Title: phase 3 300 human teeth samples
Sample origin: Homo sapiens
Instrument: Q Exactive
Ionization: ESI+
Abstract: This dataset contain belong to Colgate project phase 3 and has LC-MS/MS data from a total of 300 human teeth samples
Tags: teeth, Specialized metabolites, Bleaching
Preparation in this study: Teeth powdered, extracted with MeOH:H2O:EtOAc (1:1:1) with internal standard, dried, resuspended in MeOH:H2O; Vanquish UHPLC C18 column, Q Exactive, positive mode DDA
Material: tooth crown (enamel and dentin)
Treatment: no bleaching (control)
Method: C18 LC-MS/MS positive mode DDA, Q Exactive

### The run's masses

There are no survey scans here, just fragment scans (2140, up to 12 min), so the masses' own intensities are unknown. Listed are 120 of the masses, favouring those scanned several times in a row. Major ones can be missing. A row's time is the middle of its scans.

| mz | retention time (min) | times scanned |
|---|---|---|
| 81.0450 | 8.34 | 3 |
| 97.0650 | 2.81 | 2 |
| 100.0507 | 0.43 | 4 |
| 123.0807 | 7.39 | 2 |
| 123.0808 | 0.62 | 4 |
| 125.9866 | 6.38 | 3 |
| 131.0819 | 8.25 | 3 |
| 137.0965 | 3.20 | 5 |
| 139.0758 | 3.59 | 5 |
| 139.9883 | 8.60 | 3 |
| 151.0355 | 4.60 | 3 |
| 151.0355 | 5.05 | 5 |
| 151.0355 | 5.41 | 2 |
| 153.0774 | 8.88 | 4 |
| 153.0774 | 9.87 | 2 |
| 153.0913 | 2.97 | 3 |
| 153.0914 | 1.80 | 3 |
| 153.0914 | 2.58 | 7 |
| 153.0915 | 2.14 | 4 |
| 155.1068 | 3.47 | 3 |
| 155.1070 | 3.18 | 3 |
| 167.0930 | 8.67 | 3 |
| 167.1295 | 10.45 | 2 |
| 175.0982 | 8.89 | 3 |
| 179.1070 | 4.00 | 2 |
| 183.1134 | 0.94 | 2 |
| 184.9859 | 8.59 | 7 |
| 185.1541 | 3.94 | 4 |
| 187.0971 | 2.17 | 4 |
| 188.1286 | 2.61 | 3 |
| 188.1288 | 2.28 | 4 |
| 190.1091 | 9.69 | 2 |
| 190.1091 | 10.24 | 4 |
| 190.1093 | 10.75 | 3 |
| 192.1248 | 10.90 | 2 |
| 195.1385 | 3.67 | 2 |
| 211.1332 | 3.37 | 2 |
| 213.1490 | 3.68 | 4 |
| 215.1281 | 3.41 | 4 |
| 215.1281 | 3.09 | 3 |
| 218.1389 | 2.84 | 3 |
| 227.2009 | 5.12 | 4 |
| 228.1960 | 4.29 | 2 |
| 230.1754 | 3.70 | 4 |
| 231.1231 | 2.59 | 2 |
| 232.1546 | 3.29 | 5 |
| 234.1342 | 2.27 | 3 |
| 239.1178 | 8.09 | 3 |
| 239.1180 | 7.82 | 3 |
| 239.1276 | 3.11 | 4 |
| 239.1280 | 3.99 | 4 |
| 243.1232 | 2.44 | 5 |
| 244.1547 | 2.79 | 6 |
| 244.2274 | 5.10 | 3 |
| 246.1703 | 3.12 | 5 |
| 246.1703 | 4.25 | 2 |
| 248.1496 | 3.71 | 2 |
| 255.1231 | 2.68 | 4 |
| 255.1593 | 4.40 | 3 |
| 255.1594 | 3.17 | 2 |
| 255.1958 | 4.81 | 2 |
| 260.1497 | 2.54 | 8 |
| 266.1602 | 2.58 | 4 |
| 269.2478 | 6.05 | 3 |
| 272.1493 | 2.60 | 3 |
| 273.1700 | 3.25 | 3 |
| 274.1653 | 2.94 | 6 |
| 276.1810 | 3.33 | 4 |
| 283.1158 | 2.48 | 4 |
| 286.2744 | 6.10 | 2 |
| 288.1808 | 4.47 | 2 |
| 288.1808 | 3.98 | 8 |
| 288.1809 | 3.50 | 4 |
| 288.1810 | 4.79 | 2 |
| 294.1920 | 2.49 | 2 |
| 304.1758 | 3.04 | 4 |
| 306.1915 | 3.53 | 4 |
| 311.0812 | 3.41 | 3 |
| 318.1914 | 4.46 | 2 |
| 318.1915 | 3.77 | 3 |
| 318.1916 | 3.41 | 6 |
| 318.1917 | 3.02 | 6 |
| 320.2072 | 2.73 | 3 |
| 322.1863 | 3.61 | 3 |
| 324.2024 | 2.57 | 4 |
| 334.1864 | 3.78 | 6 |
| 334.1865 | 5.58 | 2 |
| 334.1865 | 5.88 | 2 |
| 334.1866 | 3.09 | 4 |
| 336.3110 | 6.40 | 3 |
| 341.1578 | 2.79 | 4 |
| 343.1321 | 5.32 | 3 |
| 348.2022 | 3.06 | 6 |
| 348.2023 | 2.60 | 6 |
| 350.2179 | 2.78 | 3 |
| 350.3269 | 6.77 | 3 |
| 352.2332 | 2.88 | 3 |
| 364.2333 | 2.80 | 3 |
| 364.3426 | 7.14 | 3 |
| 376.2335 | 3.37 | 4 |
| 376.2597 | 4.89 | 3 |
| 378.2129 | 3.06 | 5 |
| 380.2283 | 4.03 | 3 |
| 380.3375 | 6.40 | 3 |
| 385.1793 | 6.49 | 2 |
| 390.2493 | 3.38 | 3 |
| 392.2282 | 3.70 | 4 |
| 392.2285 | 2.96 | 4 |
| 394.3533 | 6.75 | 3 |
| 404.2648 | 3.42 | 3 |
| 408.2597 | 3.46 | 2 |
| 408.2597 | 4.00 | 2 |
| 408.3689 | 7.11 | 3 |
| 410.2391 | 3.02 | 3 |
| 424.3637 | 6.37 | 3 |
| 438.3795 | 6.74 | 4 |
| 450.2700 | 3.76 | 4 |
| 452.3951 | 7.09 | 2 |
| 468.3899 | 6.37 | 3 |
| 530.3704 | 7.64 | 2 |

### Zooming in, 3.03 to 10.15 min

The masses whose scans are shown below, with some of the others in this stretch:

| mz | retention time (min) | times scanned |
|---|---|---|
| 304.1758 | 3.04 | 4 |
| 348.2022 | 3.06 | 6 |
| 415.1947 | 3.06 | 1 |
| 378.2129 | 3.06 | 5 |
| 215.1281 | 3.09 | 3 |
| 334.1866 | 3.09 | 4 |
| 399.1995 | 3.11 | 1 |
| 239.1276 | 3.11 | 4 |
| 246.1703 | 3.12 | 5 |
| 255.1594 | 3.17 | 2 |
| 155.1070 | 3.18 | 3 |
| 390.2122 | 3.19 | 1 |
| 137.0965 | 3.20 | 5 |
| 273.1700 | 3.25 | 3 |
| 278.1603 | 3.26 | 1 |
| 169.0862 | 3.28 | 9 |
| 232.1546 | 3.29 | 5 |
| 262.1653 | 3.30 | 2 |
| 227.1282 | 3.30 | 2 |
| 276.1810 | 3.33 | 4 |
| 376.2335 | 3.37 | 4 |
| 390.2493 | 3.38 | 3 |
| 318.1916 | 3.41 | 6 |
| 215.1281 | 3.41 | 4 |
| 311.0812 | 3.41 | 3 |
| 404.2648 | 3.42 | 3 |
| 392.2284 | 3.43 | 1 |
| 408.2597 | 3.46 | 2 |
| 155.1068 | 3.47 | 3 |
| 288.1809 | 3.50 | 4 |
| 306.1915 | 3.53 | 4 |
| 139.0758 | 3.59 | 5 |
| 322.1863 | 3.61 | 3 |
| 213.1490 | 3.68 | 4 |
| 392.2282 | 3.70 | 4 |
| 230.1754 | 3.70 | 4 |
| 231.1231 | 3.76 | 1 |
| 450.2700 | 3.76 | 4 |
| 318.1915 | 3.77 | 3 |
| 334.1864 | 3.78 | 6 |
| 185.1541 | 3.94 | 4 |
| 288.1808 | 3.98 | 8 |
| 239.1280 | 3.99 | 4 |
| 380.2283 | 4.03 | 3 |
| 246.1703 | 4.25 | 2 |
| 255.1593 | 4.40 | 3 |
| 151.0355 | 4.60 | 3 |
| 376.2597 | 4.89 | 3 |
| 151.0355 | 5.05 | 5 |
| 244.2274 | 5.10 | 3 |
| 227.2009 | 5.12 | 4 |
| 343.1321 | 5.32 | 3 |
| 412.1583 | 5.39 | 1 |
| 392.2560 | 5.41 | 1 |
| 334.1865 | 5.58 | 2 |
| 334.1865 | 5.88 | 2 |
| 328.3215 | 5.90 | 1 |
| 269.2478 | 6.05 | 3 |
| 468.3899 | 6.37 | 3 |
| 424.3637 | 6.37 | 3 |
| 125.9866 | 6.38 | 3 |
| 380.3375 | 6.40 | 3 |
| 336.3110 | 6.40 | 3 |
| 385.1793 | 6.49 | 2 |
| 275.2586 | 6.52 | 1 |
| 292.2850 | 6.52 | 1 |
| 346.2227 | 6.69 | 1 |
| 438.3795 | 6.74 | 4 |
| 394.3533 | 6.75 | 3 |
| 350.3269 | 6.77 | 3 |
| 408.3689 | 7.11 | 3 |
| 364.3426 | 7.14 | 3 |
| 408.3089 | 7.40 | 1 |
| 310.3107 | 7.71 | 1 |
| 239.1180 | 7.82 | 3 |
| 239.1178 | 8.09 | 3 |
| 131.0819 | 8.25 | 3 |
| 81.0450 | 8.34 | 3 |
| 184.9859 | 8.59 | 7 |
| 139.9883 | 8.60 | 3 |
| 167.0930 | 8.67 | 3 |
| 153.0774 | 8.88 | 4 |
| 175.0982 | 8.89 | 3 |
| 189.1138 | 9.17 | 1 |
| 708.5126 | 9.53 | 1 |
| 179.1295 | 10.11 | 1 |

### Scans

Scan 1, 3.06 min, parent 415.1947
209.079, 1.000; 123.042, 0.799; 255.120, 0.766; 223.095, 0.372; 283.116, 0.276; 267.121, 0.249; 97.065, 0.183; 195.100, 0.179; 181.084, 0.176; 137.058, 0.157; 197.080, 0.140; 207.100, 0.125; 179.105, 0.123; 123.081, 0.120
C18H32NaO9+; most likely C18H32O9 as [M+Na]+. No structure assigned. Estimated probability 0.75.
Assigned peaks:
283.116 C12H20NaO6+ (loss of C6H12O3)
267.121 C12H20NaO5+ (loss of C6H12O4)
255.120 C11H20NaO5+ (loss of C7H12O4)
223.095 C10H16NaO4+ (loss of C8H16O5)
209.079 C9H14NaO4+
207.100 C10H16NaO3+
195.100 C9H16NaO3+
181.084 C8H14NaO3+
179.105 C9H16NaO2+
137.058 C6H10NaO2+
123.042 C5H8NaO2+
97.065 C6H9O+

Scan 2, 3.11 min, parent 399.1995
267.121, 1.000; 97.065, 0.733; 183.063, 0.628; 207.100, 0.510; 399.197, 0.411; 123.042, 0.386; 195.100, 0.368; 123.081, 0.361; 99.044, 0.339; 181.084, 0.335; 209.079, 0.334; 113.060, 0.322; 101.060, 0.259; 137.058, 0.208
C18H32NaO8+; most likely C18H32O8 as [M+Na]+. No structure assigned. Estimated probability 0.90.
Assigned peaks:
399.197 C18H32NaO8+ precursor
267.121 C12H20NaO5+ (loss of C6H12O3)
209.079 C9H14NaO4+ (loss of C9H18O4)
207.100 C10H16NaO3+ (loss of C8H16O5)
195.100 C9H16NaO3+
183.063 C7H12NaO4+
181.084 C8H14NaO3+
137.058 C6H10NaO2+
123.042 C5H8NaO2+
113.060 C6H9O2+
101.060 C5H9O2+
99.044 C5H7O2+
97.065 C6H9O+

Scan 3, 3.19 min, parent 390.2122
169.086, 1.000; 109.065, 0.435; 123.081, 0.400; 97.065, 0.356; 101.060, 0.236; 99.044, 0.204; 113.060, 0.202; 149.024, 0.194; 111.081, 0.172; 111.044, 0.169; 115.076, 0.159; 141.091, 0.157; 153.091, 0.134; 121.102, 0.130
C18H32NO8+; most likely C18H28O8 as [M+NH4]+. No structure assigned. Estimated probability 0.85.
Assigned peaks:
169.086 C9H13O3+
153.091 C9H13O2+
149.024 C8H5O3+
141.091 C8H13O2+
121.102 C9H13+
115.076 C6H11O2+
113.060 C6H9O2+
111.081 C7H11O+
111.044 C6H7O2+
109.065 C7H9O+
101.060 C5H9O2+
99.044 C5H7O2+
97.065 C6H9O+

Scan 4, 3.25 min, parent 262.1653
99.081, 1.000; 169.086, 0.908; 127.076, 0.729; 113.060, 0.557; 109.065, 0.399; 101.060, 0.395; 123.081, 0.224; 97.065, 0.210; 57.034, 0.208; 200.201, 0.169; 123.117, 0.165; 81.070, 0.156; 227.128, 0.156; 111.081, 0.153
C12H24NO5+; most likely C12H20O5 as [M+NH4]+. No structure assigned. Estimated probability 0.96.
Assigned peaks:
227.128 C12H19O4+ (loss of H2O + NH3)
169.086 C9H13O3+
127.076 C7H11O2+ (loss of C5H13NO3)
123.117 C9H15+ (loss of C3H9NO5)
113.060 C6H9O2+ (loss of C6H15NO3)
111.081 C7H11O+ (loss of C5H13NO4)
109.065 C7H9O+
101.060 C5H9O2+ (loss of C7H15NO3)
99.081 C6H11O+ (loss of C6H13NO4)
97.065 C6H9O+ (loss of C6H15NO4)
81.070 C6H9+ (loss of C6H15NO5)
57.034 C3H5O+

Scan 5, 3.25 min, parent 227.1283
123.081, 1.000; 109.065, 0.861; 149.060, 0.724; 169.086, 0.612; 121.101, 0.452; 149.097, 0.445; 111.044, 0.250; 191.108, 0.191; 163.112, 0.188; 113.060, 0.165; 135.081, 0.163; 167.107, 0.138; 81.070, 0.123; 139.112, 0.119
The ion is C12H19O4+. Estimated probability 1.00.
Assigned peaks:
191.108 C12H15O2+ (loss of 2 H2O)
169.086 C9H13O3+ (loss of C3H6O)
167.107 C10H15O2+ (loss of C2H4O2)
163.112 C11H15O+ (loss of CH2O2 + H2O)
149.097 C10H13O+ (loss of C2H6O3)
149.060 C9H9O2+
139.112 C9H15O+ (loss of C3H4O3)
135.081 C9H11O+ (loss of C3H8O3)
121.101 C9H13+ (loss of C3H6O4)
113.060 C6H9O2+ (loss of C6H10O2)
111.044 C6H7O2+ (loss of C6H12O2)
109.065 C7H9O+ (loss of C5H10O3)
81.070 C6H9+ (loss of C6H10O4)

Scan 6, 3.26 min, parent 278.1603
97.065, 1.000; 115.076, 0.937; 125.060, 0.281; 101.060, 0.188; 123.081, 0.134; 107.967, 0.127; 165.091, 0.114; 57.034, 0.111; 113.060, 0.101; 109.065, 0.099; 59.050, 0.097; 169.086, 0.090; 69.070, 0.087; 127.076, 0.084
C12H24NO6+; most likely C12H20O6 as [M+NH4]+. No structure assigned. Estimated probability 0.91.
Assigned peaks:
169.086 C9H13O3+
165.091 C10H13O2+
127.076 C7H11O2+ (loss of C5H13NO4)
125.060 C7H9O2+
115.076 C6H11O2+ (loss of C6H13NO4)
113.060 C6H9O2+ (loss of C6H15NO4)
109.065 C7H9O+
101.060 C5H9O2+ (loss of C7H15NO4)
97.065 C6H9O+ (loss of C6H15NO5)
69.070 C5H9+
59.050 C3H7O+
57.034 C3H5O+

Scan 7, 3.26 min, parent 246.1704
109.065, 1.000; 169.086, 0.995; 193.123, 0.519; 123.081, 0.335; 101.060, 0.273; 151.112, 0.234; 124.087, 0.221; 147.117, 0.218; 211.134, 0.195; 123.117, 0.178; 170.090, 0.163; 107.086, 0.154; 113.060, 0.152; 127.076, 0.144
C12H24NO4+; most likely C12H20O4 as [M+NH4]+. No structure assigned. Estimated probability 0.96.
Assigned peaks:
211.134 C12H19O3+ (loss of H2O + NH3)
193.123 C12H17O2+ (loss of 2 H2O + NH3)
169.086 C9H13O3+
151.112 C10H15O+
147.117 C11H15+
127.076 C7H11O2+ (loss of C5H13NO2)
123.117 C9H15+ (loss of C3H9NO4)
113.060 C6H9O2+ (loss of C6H15NO2)
109.065 C7H9O+
107.086 C8H11+
101.060 C5H9O2+ (loss of C7H15NO2)

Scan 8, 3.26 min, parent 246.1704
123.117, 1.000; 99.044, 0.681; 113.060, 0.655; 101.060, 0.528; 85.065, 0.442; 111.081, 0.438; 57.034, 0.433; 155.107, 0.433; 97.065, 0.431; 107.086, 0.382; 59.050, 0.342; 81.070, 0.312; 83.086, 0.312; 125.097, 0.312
C12H24NO4+; most likely C12H20O4 as [M+NH4]+. No structure assigned. Estimated probability 0.92.
Assigned peaks:
155.107 C9H15O2+ (loss of C3H9NO2)
125.097 C8H13O+ (loss of C4H11NO3)
123.117 C9H15+ (loss of C3H9NO4)
113.060 C6H9O2+ (loss of C6H15NO2)
111.081 C7H11O+ (loss of C5H13NO3)
107.086 C8H11+
101.060 C5H9O2+ (loss of C7H15NO2)
99.044 C5H7O2+ (loss of C7H17NO2)
97.065 C6H9O+ (loss of C6H15NO3)
85.065 C5H9O+ (loss of C7H15NO3)
83.086 C6H11+ (loss of C6H13NO4)
81.070 C6H9+ (loss of C6H15NO4)
59.050 C3H7O+ (loss of C9H17NO3)
57.034 C3H5O+ (loss of C9H19NO3)

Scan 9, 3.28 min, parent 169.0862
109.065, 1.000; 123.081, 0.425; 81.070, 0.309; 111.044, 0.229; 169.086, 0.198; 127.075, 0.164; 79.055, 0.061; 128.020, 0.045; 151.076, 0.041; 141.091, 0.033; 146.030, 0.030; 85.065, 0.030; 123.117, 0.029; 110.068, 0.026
The ion is C9H13O3+. Estimated probability 1.00.
Assigned peaks:
169.086 C9H13O3+ precursor
151.076 C9H11O2+ (loss of H2O)
127.075 C7H11O2+ (loss of C2H2O)
111.044 C6H7O2+ (loss of C3H6O)
109.065 C7H9O+ (loss of C2H4O2)
81.070 C6H9+ (loss of C3H4O3)
79.055 C6H7+ (loss of C3H6O3)

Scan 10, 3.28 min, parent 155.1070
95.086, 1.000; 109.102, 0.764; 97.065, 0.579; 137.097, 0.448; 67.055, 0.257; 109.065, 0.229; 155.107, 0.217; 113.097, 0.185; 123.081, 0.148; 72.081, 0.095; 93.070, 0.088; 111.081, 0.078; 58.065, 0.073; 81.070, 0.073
The ion is C9H15O2+. Estimated probability 1.00.
Assigned peaks:
155.107 C9H15O2+ precursor
137.097 C9H13O+ (loss of H2O)
113.097 C7H13O+ (loss of C2H2O)
111.081 C7H11O+ (loss of C2H4O)
109.102 C8H13+ (loss of CH2O2)
109.065 C7H9O+ (loss of C2H6O)
97.065 C6H9O+ (loss of C3H6O)
95.086 C7H11+ (loss of C2H4O2)
93.070 C7H9+ (loss of C2H6O2)
81.070 C6H9+ (loss of C3H6O2)
67.055 C5H7+ (loss of C4H8O2)

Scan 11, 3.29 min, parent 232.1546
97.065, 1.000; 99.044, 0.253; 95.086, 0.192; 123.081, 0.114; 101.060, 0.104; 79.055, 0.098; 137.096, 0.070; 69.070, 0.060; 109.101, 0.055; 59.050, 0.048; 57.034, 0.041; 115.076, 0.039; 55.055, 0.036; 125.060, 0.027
The ion is C11H22NO4+. Estimated probability 1.00.
Assigned peaks:
137.096 C9H13O+
109.101 C8H13+ (loss of C3H9NO4)
101.060 C5H9O2+ (loss of C6H13NO2)
99.044 C5H7O2+ (loss of C6H15NO2)
97.065 C6H9O+ (loss of C5H13NO3)
95.086 C7H11+ (loss of C4H11NO4)
79.055 C6H7+
69.070 C5H9+ (loss of C6H13NO4)
59.050 C3H7O+ (loss of C8H15NO3)
57.034 C3H5O+ (loss of C8H17NO3)

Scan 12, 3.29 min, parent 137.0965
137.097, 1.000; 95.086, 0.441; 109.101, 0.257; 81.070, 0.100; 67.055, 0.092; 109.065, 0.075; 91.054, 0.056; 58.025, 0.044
The ion is C9H13O+. Estimated probability 1.00.
Candidates for C9H12O [M+H]+, with the chance of each:
4-Ethyl-2-methylphenol, CCc1ccc(O)c(C)c1 (5%)
2-Ethyl-6-methylphenol, CCc1cccc(C)c1O (4%)
Cc1ccc(C(C)O)cc1 (4%)
2-Ethyl-4-methylphenol, CCc1cc(C)ccc1O (3%)
not listed (84%)
Assigned peaks:
137.097 C9H13O+ precursor
109.101 C8H13+ (loss of CO)
109.065 C7H9O+ (loss of C2H4)
95.086 C7H11+ (loss of C2H2O)
91.054 C7H7+ (loss of C2H6O)
81.070 C6H9+ (loss of C3H4O)
67.055 C5H7+ (loss of C4H6O)

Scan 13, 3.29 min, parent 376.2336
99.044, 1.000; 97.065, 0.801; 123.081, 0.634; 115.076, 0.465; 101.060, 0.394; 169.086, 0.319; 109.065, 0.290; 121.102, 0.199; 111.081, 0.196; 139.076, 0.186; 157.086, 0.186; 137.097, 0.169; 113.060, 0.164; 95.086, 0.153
C18H34NO7+; most likely C18H30O7 as [M+NH4]+. No structure assigned. Estimated probability 0.95.
Assigned peaks:
169.086 C9H13O3+
157.086 C8H13O3+
139.076 C8H11O2+
137.097 C9H13O+
121.102 C9H13+
115.076 C6H11O2+
113.060 C6H9O2+
111.081 C7H11O+
109.065 C7H9O+
101.060 C5H9O2+
99.044 C5H7O2+
97.065 C6H9O+
95.086 C7H11+

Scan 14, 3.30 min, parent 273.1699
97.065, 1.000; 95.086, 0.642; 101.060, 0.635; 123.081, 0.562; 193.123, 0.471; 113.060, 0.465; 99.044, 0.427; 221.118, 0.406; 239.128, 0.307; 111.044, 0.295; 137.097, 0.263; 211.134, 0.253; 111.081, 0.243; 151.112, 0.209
The ion is C14H25O5+. Estimated probability 0.95.
Assigned peaks:
239.128 C13H19O4+
221.118 C13H17O3+
211.134 C12H19O3+ (loss of C2H6O2)
193.123 C12H17O2+
151.112 C10H15O+ (loss of C4H10O4)
137.097 C9H13O+ (loss of C5H12O4)
113.060 C6H9O2+ (loss of C8H16O3)
111.081 C7H11O+ (loss of C7H14O4)
111.044 C6H7O2+ (loss of C8H18O3)
101.060 C5H9O2+ (loss of C9H16O3)
99.044 C5H7O2+ (loss of C9H18O3)
97.065 C6H9O+ (loss of C8H16O4)
95.086 C7H11+ (loss of C7H14O5)

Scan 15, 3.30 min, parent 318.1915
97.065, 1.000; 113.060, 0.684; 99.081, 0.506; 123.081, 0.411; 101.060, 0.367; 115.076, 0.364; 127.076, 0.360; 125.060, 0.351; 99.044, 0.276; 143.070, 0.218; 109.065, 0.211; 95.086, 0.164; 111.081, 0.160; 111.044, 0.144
The ion is C15H28NO6+. Estimated probability 0.99.
Assigned peaks:
143.070 C7H11O3+ (loss of C8H17NO3)
127.076 C7H11O2+ (loss of C8H17NO4)
125.060 C7H9O2+ (loss of C8H19NO4)
115.076 C6H11O2+
113.060 C6H9O2+
111.081 C7H11O+
111.044 C6H7O2+
109.065 C7H9O+
101.060 C5H9O2+
99.081 C6H11O+
99.044 C5H7O2+
97.065 C6H9O+
95.086 C7H11+

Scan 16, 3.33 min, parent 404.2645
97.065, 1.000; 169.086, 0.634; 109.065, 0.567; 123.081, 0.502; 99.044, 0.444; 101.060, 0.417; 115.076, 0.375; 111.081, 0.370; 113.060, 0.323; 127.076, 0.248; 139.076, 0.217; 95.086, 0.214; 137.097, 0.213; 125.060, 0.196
C20H38NO7+; most likely C20H34O7 as [M+NH4]+. No structure assigned. Estimated probability 0.75.
Assigned peaks:
169.086 C9H13O3+
139.076 C8H11O2+
137.097 C9H13O+
127.076 C7H11O2+
125.060 C7H9O2+
115.076 C6H11O2+
113.060 C6H9O2+
111.081 C7H11O+
109.065 C7H9O+
101.060 C5H9O2+
99.044 C5H7O2+
97.065 C6H9O+
95.086 C7H11+

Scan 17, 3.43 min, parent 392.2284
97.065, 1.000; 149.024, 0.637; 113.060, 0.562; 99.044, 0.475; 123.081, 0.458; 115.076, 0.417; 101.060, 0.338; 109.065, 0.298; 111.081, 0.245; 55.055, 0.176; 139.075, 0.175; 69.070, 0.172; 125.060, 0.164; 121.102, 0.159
C18H34NO8+; most likely C18H30O8 as [M+NH4]+. No structure assigned. This scan alone may not settle the call. Estimated probability 0.90.
Candidates for C18H30O8 [M+NH4]+, with the chance of each:
CC(OCC1CO1)C(OCC1CO1)C(OCC1CO1)C(C)OCC1CO1 (7%)
C(OCC(COCC1CO1)C(COCC1CO1)COCC1CO1)C1CO1 (4%)
not listed (89%)
Assigned peaks:
149.024 C8H5O3+
139.075 C8H11O2+
125.060 C7H9O2+
121.102 C9H13+
115.076 C6H11O2+
113.060 C6H9O2+
111.081 C7H11O+
109.065 C7H9O+
101.060 C5H9O2+
99.044 C5H7O2+
97.065 C6H9O+
69.070 C5H9+
55.055 C4H7+

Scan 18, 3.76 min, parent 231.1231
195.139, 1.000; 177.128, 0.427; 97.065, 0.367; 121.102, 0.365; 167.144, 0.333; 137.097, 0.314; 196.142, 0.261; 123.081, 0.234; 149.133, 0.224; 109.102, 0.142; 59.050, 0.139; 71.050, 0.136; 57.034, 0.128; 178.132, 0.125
The ion is C11H19O5+. Another ion of the same compound would help confirm this.

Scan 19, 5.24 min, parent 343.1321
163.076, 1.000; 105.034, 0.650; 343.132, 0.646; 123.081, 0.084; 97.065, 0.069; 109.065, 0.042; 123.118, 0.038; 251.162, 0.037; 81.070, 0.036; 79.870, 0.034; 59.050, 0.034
Low-mass fragments fit 97.065 C6H9O+. Tentative formulas, best first: C18H20ClN4O+, score 0.41; C23H19O3+, score 0.16; C15H23N2O5S+, score 0.14.

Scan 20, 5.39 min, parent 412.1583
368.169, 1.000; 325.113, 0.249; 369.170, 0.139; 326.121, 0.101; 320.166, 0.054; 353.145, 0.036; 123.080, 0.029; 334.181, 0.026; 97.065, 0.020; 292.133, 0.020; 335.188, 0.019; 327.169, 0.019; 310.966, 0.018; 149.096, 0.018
C23H26NO4S+; most likely C23H25NO4S as [M+H]+. No structure assigned. Estimated probability 0.77.
Assigned peaks:
368.169 C22H26NO2S+ (loss of CO2)
326.121 C19H20NO2S+ (loss of C4H6O2)
325.113 C19H19NO2S+•
320.166 C21H22NO2+ (loss of C2H4O2S)

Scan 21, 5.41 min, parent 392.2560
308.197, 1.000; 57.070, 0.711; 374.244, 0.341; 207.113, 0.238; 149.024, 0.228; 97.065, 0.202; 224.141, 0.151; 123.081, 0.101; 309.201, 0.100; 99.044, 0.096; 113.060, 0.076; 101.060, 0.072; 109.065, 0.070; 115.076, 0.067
C21H34N3O4+; most likely C21H33N3O4 as [M+H]+. No structure assigned. Estimated probability 0.77.
Candidates for C21H33N3O4 [M+H]+, with the chance of each:
CC(C)(C)C(=O)Nc1cc(NC(=O)C(C)(C)C)c(O)c(NC(=O)C(C)(C)C)c1 (in silico) (15%)
not listed (85%)
Assigned peaks:
374.244 C21H32N3O3+ (loss of H2O)
308.197 C16H26N3O3+ (loss of C5H8O)
224.141 C13H20O3+•
207.113 C11H15N2O2+ (loss of C10H19NO2)
149.024 C8H5O3+
115.076 C6H11O2+
113.060 C6H9O2+
109.065 C7H9O+
101.060 C5H9O2+
99.044 C5H7O2+
97.065 C6H9O+
57.070 C4H9+

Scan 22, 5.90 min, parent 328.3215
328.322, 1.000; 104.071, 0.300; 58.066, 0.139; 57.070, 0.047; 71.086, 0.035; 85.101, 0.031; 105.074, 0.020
Likely carboxymethyl-hexadecyl-dimethylazanium, CCCCCCCCCCCCCCCC[N+](C)(C)CC(=O)[O-] or a close isomer (C20H41NO2, [M+H]+). Estimated probability 0.81. Class: Carboxylic acids and derivatives.
Assigned peaks:
328.322 C20H42NO2+ precursor
104.071 C4H10NO2+
85.101 C6H13+
71.086 C5H11+
58.066 C3H8N+
57.070 C4H9+

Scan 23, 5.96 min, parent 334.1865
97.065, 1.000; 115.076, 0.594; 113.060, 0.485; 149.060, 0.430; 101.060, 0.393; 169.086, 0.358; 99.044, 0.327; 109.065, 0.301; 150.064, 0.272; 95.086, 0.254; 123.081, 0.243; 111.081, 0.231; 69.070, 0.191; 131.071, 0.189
C15H28NO7+; most likely C15H24O7 as [M+NH4]+. No structure assigned. Estimated probability 0.90.
Assigned peaks:
169.086 C9H13O3+ (loss of C6H15NO4)
149.060 C9H9O2+
131.071 C6H11O3+
115.076 C6H11O2+
113.060 C6H9O2+
111.081 C7H11O+
109.065 C7H9O+
101.060 C5H9O2+
99.044 C5H7O2+
97.065 C6H9O+
95.086 C7H11+
69.070 C5H9+

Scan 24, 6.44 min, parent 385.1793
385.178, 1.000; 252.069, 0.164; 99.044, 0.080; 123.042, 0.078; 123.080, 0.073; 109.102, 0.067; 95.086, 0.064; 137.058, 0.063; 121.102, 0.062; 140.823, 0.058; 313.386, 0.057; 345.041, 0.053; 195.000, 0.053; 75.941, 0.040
Low-mass fragments fit 121.102 C9H13+, 109.102 C8H13+, 99.044 C5H7O2+, 95.086 C7H11+.

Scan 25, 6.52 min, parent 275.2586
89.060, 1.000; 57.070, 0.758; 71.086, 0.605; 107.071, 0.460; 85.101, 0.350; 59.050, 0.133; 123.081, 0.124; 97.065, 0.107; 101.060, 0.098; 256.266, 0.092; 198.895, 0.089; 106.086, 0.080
[M+H]+ of C16H34O3; a weak lead is 2-(2-dodecoxyethoxy)ethanol, CCCCCCCCCCCCOCCOCCO or something close to it. Estimated probability 0.68. Class: Organooxygen compounds.
Assigned peaks:
107.071 C4H11O3+ (loss of C12H24)
101.060 C5H9O2+
97.065 C6H9O+
85.101 C6H13+ (loss of C10H22O3)
71.086 C5H11+
59.050 C3H7O+
57.070 C4H9+

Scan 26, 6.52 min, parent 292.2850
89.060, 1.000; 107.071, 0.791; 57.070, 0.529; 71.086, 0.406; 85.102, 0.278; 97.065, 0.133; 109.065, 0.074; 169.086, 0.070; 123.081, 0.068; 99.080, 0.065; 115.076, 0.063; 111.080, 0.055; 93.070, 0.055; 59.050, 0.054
Appears at about the same time as scan 25, and together they fit one molecule, C16H34O3, as [M+H]+ there and [M+NH4]+ here. Likely 2-(2-dodecoxyethoxy)ethanol, CCCCCCCCCCCCOCCOCCO or a close isomer (C16H34O3, [M+NH4]+). Estimated probability 0.73.
Assigned peaks:
115.076 C6H11O2+
111.080 C7H11O+
107.071 C4H11O3+ (loss of C12H27N)
99.080 C6H11O+
97.065 C6H9O+
93.070 C7H9+
85.102 C6H13+
71.086 C5H11+
59.050 C3H7O+
57.070 C4H9+

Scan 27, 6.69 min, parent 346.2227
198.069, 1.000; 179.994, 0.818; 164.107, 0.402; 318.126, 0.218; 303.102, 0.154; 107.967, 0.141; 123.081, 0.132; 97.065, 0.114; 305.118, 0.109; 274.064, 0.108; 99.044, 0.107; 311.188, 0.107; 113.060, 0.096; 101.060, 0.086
Best ion formula, uncertain: C17H32NO6+. This scan alone may not settle the call.

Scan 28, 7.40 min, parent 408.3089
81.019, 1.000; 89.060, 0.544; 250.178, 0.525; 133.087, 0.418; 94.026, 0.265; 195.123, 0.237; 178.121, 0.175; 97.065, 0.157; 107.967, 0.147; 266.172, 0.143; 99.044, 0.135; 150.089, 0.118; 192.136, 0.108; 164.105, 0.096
Best ion formula, uncertain: C22H43NNaO4+. Estimated probability 0.67.
Assigned peaks:
266.172 C13H25NNaO3+ (loss of C9H18O)
250.178 C13H25NNaO2+ (loss of C9H18O2)
192.136 C10H19NNaO+
178.121 C9H17NNaO+
164.105 C8H15NNaO+
150.089 C7H13NNaO+
99.044 C5H7O2+
97.065 C6H9O+
94.026 C3H5NNaO+

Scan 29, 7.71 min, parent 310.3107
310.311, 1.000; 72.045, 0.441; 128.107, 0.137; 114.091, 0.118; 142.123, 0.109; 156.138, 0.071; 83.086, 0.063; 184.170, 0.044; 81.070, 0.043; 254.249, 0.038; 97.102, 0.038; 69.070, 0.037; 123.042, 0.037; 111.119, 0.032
Likely the lipid FA 18:1 amide of dimethylamine (C20H39NO, [M+H]+). Estimated probability 0.75.
Assigned peaks:
310.311 C20H40NO+ precursor
254.249 C16H32NO+ (loss of C4H8)
184.170 C11H22NO+ (loss of C9H18)
156.138 C9H18NO+ (loss of C11H22)
142.123 C8H16NO+ (loss of C12H24)
128.107 C7H14NO+ (loss of C13H26)
114.091 C6H12NO+ (loss of C14H28)
97.102 C7H13+
83.086 C6H11+
81.070 C6H9+
72.045 C3H6NO+
69.070 C5H9+

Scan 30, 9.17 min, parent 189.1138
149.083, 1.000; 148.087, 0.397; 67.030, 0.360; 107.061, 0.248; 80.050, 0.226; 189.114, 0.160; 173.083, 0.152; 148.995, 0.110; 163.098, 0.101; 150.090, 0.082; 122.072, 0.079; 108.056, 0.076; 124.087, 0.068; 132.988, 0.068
The ion is C10H13N4+. This scan alone may not settle the call. Estimated probability 0.95.
Assigned peaks:
189.114 C10H13N4+ precursor
173.083 C9H9N4+ (loss of CH4)
163.098 C8H11N4+ (loss of C2H2)
149.083 C7H9N4+ (loss of C3H4)
148.087 C8H10N3+ (loss of C2H3N)
124.087 C6H10N3+ (loss of C4H3N)
122.072 C6H8N3+ (loss of C4H5N)
108.056 C5H6N3+ (loss of C5H7N)
107.061 C6H7N2+ (loss of C4H6N2)
80.050 C5H6N+ (loss of C5H7N3)
67.030 C3H3N2+ (loss of C7H10N2)

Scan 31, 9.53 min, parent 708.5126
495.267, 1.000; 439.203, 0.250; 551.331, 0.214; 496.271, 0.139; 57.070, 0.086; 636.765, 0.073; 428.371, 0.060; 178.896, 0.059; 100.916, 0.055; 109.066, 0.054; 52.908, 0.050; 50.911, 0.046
Low-mass fragments fit 57.070 C4H9+. Tentative formulas, best first: C44H71NO4P+, score 0.12.

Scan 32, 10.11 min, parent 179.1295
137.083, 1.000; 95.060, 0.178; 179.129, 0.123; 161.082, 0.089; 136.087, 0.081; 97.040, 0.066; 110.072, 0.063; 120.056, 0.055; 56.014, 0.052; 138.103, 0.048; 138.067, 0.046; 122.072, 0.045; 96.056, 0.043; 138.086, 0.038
C9H15N4+; most likely C9H14N4 as [M+H]+. No structure assigned. Estimated probability 0.70.
Assigned peaks:
179.129 C9H15N4+ precursor
138.103 C7H12N3+ (loss of C2H3N)
137.083 C6H9N4+ (loss of C3H6)
136.087 C7H10N3+ (loss of C2H5N)
122.072 C6H8N3+ (loss of C3H7N)
120.056 C6H6N3+ (loss of C3H9N)
110.072 C5H8N3+ (loss of C4H7N)
96.056 C4H6N3+ (loss of C5H9N)
95.060 C5H7N2+ (loss of C4H8N2)

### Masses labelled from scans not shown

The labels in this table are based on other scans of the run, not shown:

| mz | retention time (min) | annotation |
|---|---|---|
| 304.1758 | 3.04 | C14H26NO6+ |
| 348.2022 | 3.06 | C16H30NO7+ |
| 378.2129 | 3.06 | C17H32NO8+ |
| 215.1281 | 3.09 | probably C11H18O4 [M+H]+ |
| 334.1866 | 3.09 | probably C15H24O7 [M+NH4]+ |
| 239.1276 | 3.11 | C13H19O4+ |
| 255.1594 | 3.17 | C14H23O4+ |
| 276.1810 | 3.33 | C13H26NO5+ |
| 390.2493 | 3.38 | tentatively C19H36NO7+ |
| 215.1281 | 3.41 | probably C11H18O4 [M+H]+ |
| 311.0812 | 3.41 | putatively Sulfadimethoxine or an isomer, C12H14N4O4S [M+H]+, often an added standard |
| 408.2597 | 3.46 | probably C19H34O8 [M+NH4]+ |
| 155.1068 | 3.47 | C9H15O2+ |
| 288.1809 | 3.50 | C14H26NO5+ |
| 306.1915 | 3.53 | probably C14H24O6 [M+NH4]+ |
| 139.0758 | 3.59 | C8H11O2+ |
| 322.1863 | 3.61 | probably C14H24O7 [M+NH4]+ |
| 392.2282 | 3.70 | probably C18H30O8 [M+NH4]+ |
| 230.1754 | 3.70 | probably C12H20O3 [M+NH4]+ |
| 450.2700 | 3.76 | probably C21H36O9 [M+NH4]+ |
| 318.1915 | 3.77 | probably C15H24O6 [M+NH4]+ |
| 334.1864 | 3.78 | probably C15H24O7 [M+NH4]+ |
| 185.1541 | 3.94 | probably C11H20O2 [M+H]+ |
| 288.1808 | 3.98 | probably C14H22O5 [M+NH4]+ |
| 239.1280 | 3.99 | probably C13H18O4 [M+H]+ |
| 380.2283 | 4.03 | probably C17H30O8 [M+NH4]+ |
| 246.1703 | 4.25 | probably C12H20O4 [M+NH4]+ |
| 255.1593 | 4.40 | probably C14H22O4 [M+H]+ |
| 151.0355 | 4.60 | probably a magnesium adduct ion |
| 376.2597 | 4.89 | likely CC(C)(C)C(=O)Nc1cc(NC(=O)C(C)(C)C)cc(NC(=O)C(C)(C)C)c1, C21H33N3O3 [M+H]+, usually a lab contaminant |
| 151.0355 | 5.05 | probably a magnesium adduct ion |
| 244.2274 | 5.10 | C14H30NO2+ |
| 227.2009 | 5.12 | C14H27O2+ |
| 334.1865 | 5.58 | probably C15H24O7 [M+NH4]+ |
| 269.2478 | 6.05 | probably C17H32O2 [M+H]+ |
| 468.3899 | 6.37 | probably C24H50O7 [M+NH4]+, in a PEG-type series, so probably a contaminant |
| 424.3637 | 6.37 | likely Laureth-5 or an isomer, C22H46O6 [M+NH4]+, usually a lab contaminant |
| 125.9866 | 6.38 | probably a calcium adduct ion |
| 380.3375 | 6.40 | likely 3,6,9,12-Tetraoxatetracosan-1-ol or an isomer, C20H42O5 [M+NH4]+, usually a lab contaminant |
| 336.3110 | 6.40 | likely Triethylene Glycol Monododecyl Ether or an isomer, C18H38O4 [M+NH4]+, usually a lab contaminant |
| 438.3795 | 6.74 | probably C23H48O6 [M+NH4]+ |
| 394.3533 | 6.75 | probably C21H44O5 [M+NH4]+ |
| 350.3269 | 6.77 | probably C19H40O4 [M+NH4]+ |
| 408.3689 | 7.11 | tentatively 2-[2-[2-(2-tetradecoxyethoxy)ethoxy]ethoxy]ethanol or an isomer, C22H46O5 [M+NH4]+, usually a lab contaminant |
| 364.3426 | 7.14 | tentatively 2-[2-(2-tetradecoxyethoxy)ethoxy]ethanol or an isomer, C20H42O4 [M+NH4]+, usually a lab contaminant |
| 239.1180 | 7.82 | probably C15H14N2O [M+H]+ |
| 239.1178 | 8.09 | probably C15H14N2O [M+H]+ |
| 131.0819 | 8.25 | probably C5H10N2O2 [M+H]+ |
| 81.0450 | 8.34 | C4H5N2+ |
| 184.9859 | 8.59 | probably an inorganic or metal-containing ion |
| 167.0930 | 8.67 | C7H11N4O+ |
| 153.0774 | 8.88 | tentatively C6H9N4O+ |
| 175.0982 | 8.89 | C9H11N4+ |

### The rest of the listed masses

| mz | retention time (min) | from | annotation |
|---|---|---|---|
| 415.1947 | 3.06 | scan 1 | probably C18H32O9 [M+Na]+ |
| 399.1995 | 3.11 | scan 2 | probably C18H32O8 [M+Na]+ |
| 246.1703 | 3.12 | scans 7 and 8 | probably C12H20O4 [M+NH4]+ |
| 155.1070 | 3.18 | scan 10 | C9H15O2+ |
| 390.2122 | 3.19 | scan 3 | probably C18H28O8 [M+NH4]+ |
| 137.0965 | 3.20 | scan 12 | C9H13O+ |
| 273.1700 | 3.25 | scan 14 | C14H25O5+ |
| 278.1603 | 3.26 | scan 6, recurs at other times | probably C12H20O6 [M+NH4]+ (perhaps background, or a peak's tail) |
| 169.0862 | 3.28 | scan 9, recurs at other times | C9H13O3+ (perhaps background, or a peak's tail) |
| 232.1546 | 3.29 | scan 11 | C11H22NO4+ |
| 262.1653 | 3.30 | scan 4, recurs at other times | probably C12H20O5 [M+NH4]+ (perhaps background, or a peak's tail) |
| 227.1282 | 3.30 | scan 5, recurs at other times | C12H19O4+ (perhaps background, or a peak's tail) |
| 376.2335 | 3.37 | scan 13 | probably C18H30O7 [M+NH4]+ |
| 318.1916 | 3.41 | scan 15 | C15H28NO6+ |
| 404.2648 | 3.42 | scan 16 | probably C20H34O7 [M+NH4]+ |
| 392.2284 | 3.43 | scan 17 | probably C18H30O8 [M+NH4]+ |
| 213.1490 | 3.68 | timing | probably [M+H]+ of the molecule that gives 230.1754 (C12H20O3) |
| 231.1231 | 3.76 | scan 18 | probably C11H19O5+ |
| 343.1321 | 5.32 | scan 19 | unlabelled |
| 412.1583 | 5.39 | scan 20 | probably C23H25NO4S [M+H]+ |
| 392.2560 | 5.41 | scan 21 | probably C21H33N3O4 [M+H]+ |
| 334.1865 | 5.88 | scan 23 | probably C15H24O7 [M+NH4]+ |
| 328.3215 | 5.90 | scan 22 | likely carboxymethyl-hexadecyl-dimethylazanium or an isomer, C20H41NO2 [M+H]+, usually a lab contaminant |
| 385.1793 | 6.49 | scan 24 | unlabelled |
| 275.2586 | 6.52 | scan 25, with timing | probably [M+H]+ of the molecule that gives 292.2850 (likely 2-(2-dodecoxyethoxy)ethanol or an isomer), usually a lab contaminant |
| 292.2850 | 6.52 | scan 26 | likely 2-(2-dodecoxyethoxy)ethanol or an isomer, C16H34O3 [M+NH4]+, usually a lab contaminant |
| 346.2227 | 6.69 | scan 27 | tentatively C17H32NO6+ |
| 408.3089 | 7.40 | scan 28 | tentatively C22H43NNaO4+ |
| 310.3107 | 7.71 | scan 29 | likely FA 18:1 amide of dimethylamine, C20H39NO [M+H]+, usually a lab contaminant |
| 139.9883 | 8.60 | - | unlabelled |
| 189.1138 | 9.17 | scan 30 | probably C10H13N4+ |
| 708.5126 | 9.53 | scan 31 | unlabelled |
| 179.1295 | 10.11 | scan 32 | probably C9H14N4 [M+H]+ |

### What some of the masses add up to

- At 3.70 min, 2 masses probably come from one molecule, C12H20O3: 230.1754 [M+NH4]+ and 213.1490 [M+H]+.
- At 6.52 min, 2 masses probably come from one molecule, likely 2-(2-dodecoxyethoxy)ethanol or an isomer (C16H34O3), usually a lab contaminant: 292.2850 [M+NH4]+ and 275.2586 [M+H]+.